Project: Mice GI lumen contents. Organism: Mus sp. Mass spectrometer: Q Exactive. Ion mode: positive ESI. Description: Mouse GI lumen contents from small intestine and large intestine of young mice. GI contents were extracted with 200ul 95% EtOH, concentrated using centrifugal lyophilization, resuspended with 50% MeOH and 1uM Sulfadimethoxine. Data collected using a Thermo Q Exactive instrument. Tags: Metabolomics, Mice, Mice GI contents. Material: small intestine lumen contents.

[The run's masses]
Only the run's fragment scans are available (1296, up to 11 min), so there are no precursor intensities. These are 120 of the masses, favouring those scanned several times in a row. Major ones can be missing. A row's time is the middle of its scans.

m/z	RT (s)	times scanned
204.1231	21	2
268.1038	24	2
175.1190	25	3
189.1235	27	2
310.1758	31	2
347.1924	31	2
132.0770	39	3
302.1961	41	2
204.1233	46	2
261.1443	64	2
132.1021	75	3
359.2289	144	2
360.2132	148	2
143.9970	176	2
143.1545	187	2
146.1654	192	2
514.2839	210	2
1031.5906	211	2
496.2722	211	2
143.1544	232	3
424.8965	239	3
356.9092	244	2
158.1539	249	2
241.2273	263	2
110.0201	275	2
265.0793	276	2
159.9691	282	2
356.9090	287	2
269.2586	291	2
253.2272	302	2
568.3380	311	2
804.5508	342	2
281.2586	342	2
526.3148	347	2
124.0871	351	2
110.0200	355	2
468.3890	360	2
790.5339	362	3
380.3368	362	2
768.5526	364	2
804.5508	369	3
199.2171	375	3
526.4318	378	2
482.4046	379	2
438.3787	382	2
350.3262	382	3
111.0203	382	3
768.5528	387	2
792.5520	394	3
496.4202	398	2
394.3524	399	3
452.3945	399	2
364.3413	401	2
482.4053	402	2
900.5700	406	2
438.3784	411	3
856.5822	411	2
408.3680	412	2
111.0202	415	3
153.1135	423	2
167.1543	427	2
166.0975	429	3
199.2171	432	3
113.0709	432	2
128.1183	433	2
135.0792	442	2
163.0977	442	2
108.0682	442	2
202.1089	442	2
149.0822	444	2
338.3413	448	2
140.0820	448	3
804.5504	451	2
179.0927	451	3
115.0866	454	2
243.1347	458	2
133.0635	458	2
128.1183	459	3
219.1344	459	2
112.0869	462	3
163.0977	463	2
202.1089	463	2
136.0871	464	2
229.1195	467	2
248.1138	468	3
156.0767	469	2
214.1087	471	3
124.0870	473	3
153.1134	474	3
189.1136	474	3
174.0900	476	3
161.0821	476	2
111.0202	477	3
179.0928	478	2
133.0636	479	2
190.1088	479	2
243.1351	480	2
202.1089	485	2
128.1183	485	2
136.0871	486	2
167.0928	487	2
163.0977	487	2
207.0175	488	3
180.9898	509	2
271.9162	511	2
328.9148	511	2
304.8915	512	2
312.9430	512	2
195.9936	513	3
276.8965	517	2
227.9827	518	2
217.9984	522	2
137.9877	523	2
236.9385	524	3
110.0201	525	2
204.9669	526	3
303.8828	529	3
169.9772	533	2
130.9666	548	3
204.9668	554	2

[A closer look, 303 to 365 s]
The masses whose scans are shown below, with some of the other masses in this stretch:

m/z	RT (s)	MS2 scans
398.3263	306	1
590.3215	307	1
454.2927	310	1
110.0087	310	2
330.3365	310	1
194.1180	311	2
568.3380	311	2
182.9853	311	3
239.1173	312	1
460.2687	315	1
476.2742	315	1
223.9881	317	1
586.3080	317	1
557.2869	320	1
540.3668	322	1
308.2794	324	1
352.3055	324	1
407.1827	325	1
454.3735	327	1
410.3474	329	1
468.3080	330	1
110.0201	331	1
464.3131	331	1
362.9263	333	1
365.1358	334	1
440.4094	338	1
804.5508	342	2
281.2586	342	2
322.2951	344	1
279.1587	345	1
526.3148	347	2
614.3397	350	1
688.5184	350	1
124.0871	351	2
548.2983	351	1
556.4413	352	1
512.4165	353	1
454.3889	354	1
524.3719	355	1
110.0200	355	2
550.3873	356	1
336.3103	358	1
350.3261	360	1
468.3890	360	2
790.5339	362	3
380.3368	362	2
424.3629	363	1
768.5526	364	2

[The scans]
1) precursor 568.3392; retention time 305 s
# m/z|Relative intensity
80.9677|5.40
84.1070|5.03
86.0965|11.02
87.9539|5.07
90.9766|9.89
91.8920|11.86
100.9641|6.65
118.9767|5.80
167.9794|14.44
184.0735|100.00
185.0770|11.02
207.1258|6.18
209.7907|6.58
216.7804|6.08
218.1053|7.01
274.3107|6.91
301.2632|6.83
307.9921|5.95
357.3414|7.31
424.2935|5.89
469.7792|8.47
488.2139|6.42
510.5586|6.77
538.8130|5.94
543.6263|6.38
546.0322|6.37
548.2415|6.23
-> Tentatively the lipid LPC 22:6 (C30H50NO7P, [M+H]+).
Assigned peaks:
- 86.0965 C5H12N+
- 184.0735 C5H15NO4P+

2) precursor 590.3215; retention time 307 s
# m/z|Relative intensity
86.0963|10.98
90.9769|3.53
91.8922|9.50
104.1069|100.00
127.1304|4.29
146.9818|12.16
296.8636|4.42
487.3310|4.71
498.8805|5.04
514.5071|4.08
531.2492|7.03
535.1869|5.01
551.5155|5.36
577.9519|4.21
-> Comes out with scan 1, and the two masses fit one molecule, C30H50NO7P, as [M+H]+ there and [M+Na]+ here. Tentatively the lipid LPC 22:6 (C30H50NO7P, [M+Na]+).
Assigned peaks:
- 86.0963 C5H12N+
- 104.1069 C5H14NO+
- 146.9818 C2H5NaO4P+
- 487.3310 C28H49NaO3P+ (loss of C2HNO4)
- 531.2492 C27H41NaO7P+ (loss of C3H9N)

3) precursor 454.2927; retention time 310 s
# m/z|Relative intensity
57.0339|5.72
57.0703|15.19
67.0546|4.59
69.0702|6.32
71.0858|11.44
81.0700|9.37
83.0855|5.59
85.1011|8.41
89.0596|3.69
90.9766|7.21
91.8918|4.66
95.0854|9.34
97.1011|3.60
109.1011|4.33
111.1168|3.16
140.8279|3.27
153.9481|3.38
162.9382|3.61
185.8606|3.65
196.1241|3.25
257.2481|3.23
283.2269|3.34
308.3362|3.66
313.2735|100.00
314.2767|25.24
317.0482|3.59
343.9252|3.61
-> Lipid: LPE 16:0 (C21H44NO7P, [M+H]+).
Assigned peaks:
- 57.0339 C3H5O+
- 57.0703 C4H9+
- 67.0546 C5H7+
- 69.0702 C5H9+
- 71.0858 C5H11+
- 81.0700 C6H9+
- 83.0855 C6H11+
- 85.1011 C6H13+
- 95.0854 C7H11+
- 109.1011 C8H13+
- 313.2735 C19H37O3+ (loss of C2H8NO4P)

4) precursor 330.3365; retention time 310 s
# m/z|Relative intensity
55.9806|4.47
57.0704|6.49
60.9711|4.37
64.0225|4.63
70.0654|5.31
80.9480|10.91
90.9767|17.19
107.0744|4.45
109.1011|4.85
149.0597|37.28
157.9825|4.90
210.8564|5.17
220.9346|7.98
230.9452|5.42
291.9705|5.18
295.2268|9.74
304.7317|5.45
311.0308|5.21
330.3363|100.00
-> Ion formula probably C20H44NO2+.

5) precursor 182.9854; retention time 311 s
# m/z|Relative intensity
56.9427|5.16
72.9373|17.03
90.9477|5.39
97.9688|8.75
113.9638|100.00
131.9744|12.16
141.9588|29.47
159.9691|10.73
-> Reads as inorganic or metal-containing ion.

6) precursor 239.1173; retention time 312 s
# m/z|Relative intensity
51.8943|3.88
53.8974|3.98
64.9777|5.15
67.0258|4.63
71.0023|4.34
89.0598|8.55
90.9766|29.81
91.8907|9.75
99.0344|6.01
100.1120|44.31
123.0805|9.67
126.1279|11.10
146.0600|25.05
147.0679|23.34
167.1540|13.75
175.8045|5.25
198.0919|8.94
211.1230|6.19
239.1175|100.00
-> Ion formula C15H15N2O+; adduct and structure open. Possibly formed in the source.

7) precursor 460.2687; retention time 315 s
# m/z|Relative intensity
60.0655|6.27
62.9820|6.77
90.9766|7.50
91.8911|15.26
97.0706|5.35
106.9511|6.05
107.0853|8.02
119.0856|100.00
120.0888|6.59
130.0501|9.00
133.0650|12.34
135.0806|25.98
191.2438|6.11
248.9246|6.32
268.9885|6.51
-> Ranked ion formulas (unconfirmed): C26H38NO6+, score 0.48. Fragments with one fitting formula: 135.0806 C9H11O+, 130.0501 C5H8NO3+, 119.0856 C9H11+, 107.0853 C8H11+.

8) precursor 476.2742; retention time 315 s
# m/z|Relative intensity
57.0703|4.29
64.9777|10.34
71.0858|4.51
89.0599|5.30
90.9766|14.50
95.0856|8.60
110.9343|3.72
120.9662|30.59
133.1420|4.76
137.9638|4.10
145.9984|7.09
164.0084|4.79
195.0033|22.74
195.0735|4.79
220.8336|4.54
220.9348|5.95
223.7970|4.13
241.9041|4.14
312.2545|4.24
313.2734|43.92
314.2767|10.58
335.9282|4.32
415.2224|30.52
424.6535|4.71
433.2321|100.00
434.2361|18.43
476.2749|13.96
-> Comes out with scan 3, and the two masses fit one molecule, C21H44NO7P, as [M+H]+ there and [M+Na]+ here. Tentatively the lipid LPE 16:0 (C21H44NO7P, [M+Na]+).
Assigned peaks:
- 57.0703 C4H9+
- 71.0858 C5H11+
- 89.0599 C4H9O2+
- 95.0856 C7H11+
- 145.9984 C2H6NNaO3P+
- 164.0084 C2H8NNaO4P+
- 195.0033 C3H9NaO6P+
- 312.2545 C18H34NO3+
- 313.2734 C19H37O3+ (loss of C2H7NNaO4P)
- 415.2224 C19H37NaO6P+ (loss of C2H7NO)
- 433.2321 C19H39NaO7P+ (loss of C2H5N)
- 476.2749 C21H44NNaO7P+ precursor

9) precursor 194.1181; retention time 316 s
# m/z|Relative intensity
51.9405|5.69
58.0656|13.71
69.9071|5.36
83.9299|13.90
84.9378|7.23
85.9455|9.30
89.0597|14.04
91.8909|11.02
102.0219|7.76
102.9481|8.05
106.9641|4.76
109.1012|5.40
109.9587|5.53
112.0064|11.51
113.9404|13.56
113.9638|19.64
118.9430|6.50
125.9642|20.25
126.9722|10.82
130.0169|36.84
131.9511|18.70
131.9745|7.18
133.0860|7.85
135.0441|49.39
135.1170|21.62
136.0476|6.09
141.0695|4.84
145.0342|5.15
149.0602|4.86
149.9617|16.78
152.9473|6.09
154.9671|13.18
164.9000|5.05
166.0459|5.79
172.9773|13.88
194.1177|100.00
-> Ion formula C11H16NO2+; adduct and structure open. A better scan would help confirm this.

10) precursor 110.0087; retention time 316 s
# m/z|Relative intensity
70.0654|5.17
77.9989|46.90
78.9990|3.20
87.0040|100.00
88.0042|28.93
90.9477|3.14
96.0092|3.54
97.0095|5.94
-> Likely magnesium adduct ion: MgC3H4NO2+.

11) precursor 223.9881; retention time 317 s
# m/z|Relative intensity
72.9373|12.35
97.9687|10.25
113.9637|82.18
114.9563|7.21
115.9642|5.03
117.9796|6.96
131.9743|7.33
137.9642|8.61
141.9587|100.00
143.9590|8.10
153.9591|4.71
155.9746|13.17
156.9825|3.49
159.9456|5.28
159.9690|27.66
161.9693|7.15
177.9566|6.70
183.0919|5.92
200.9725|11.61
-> Reads as inorganic or metal-containing ion.

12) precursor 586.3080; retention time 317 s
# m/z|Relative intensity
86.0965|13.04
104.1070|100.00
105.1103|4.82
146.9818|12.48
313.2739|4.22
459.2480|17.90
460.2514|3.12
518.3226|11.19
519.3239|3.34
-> Fragments with one fitting formula: 104.1070 C5H14NO+, 86.0965 C5H12N+.

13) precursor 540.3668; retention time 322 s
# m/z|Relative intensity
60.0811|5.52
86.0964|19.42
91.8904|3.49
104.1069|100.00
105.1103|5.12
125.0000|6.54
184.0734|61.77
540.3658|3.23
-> Likely formula C26H54NO8P ([M+H]+, ion C26H55NO8P+). Class: Glycerophospholipids.
Assigned peaks:
- 60.0811 C3H10N+
- 86.0964 C5H12N+
- 104.1069 C5H14NO+
- 125.0000 C2H6O4P+
- 184.0734 C5H15NO4P+
- 540.3658 C26H55NO8P+ precursor

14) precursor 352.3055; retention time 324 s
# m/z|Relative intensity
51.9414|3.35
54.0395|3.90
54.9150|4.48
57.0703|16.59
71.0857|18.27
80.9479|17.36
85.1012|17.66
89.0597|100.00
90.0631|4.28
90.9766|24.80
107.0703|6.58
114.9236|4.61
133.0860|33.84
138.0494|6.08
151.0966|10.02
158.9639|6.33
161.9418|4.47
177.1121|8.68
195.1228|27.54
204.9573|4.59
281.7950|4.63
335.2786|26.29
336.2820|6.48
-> Tentatively 2-[2-[2-(2-decoxyethoxy)ethoxy]ethoxy]ethanol, CCCCCCCCCCOCCOCCOCCOCCO or a related isomer (C18H38O5, [M+NH4]+). Class: Organooxygen compounds.
Assigned peaks:
- 57.0703 C4H9+
- 71.0857 C5H11+
- 85.1012 C6H13+
- 107.0703 C4H11O3+
- 151.0966 C6H15O4+
- 195.1228 C8H19O5+ (loss of C10H23N)
- 335.2786 C18H39O5+ (loss of NH3)

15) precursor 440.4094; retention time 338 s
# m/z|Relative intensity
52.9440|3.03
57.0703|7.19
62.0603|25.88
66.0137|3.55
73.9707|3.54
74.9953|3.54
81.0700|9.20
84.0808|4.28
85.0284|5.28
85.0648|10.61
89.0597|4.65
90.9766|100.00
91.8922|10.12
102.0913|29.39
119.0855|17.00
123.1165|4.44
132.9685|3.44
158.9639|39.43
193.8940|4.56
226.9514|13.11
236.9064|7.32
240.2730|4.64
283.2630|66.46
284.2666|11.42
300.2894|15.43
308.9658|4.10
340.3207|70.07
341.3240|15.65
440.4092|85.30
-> Likely formula C27H53NO3 ([M+H]+, ion C27H54NO3+). A better scan would help confirm this.
Ranked candidates for C27H53NO3 [M+H]+:
- CCCCCCCCCCCCCCCC(=O)OCCN1C(C)(C)CC(O)CC1(C)C (in silico) (0.18)
- something else (0.82)
Assigned peaks:
- 57.0703 C4H9+
- 62.0603 C2H8NO+
- 81.0700 C6H9+
- 84.0808 C5H10N+
- 85.0284 C4H5O2+
- 85.0648 C5H9O+
- 102.0913 C5H12NO+
- 119.0855 C9H11+
- 123.1165 C9H15+
- 283.2630 C18H35O2+ (loss of C9H19NO)
- 300.2894 C18H38NO2+ (loss of C9H16O)
- 340.3207 C21H42NO2+ (loss of C6H12O)
- 440.4092 C27H54NO3+ precursor

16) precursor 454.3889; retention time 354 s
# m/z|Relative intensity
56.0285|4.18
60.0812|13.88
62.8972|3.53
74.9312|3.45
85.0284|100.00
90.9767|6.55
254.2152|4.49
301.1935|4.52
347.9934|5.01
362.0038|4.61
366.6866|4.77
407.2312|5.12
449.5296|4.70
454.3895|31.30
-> Ion formula C27H52NO4+; adduct and structure open. Class: Fatty Acyls. A better scan would help confirm this.
Assigned peaks:
- 60.0812 C3H10N+
- 85.0284 C4H5O2+
- 454.3895 C27H52NO4+ precursor

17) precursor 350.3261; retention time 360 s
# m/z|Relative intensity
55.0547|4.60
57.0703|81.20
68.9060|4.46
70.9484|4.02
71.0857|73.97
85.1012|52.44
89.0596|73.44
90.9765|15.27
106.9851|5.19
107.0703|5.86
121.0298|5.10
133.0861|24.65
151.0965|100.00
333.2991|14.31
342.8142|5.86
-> Tentatively 2-[2-(2-tridecoxyethoxy)ethoxy]ethanol, CCCCCCCCCCCCCOCCOCCOCCO or a related isomer (C19H40O4, [M+NH4]+). Class: Organooxygen compounds.
Assigned peaks:
- 55.0547 C4H7+
- 57.0703 C4H9+
- 71.0857 C5H11+
- 85.1012 C6H13+
- 107.0703 C4H11O3+
- 151.0965 C6H15O4+ (loss of C13H29N)
- 333.2991 C19H41O4+ (loss of NH3)

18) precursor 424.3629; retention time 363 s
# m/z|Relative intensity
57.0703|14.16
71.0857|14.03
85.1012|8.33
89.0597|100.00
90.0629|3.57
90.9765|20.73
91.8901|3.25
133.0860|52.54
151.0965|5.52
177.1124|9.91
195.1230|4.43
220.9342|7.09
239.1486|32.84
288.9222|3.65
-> Tentatively Laureth-5, CCCCCCCCCCCCOCCOCCOCCOCCOCCO or a related isomer (C22H46O6, [M+NH4]+). Class: Organooxygen compounds.
Assigned peaks:
- 57.0703 C4H9+
- 71.0857 C5H11+
- 85.1012 C6H13+
- 151.0965 C6H15O4+
- 195.1230 C8H19O5+
- 239.1486 C10H23O6+ (loss of C12H27N)

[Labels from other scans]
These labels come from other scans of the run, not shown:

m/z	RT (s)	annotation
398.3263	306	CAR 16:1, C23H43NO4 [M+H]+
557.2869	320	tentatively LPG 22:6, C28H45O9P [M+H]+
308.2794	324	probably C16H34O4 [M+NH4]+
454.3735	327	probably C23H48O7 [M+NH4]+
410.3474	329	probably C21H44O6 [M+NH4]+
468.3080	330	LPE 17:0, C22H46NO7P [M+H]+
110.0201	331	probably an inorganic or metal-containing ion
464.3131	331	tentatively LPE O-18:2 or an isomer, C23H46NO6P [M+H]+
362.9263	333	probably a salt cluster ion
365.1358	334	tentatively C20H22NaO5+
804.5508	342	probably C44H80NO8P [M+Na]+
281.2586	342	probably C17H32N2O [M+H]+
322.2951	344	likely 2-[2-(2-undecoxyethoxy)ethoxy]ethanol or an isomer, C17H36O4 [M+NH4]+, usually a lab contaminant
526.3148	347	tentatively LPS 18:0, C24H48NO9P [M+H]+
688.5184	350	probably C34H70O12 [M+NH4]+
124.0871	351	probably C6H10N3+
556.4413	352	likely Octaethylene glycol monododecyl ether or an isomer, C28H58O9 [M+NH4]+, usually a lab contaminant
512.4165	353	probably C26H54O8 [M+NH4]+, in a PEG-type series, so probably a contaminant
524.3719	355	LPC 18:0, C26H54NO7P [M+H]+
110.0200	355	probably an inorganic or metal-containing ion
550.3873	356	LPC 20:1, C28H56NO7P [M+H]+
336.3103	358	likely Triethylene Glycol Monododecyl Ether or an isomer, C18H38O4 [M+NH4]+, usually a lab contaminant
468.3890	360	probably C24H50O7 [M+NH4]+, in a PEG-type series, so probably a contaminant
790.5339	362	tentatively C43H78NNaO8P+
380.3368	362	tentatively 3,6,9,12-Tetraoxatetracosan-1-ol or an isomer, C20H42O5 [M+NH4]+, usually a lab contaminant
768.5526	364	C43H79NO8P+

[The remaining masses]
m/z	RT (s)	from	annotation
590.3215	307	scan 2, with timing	probably [M+Na]+ of the molecule that gives 568.3380 (tentatively LPC 22:6)
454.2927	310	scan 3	LPE 16:0, C21H44NO7P [M+H]+
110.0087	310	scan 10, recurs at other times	probably a magnesium adduct ion (perhaps background, or a peak's tail)
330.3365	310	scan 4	tentatively C20H44NO2+
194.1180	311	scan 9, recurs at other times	probably C11H16NO2+ (perhaps background, or a peak's tail)
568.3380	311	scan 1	tentatively LPC 22:6, C30H50NO7P [M+H]+
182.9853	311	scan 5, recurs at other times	probably an inorganic or metal-containing ion (perhaps background, or a peak's tail)
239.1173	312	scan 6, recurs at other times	probably C15H15N2O+ (perhaps background, or a peak's tail)
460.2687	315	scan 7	not assigned
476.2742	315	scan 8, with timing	probably [M+Na]+ of the molecule that gives 454.2927 (LPE 16:0)
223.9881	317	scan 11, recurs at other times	probably an inorganic or metal-containing ion (perhaps background, or a peak's tail)
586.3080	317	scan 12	not assigned
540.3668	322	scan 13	probably C26H54NO8P [M+H]+
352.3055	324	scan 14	tentatively 2-[2-[2-(2-decoxyethoxy)ethoxy]ethoxy]ethanol or an isomer, C18H38O5 [M+NH4]+, usually a lab contaminant
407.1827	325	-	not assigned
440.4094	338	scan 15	probably C27H53NO3 [M+H]+
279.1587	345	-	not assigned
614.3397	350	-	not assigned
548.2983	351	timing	probably [M+Na]+ of the molecule that gives 526.3148 (tentatively LPS 18:0)
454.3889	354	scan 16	probably C27H52NO4+
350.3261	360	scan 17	tentatively 2-[2-(2-tridecoxyethoxy)ethoxy]ethanol or an isomer, C19H40O4 [M+NH4]+, usually a lab contaminant
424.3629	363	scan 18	tentatively Laureth-5 or an isomer, C22H46O6 [M+NH4]+, usually a lab contaminant

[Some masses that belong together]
- At 310 s, 2 masses probably come from one molecule, LPE 16:0 (C21H44NO7P): 454.2927 [M+H]+ and 476.2742 [M+Na]+.
- At 311 s, 2 masses probably come from one molecule, tentatively LPC 22:6 (C30H50NO7P): 568.3380 [M+H]+ and 590.3215 [M+Na]+.
- At 347 s, 2 masses probably come from one molecule, tentatively LPS 18:0 (C24H48NO9P): 526.3148 [M+H]+ and 548.2983 [M+Na]+.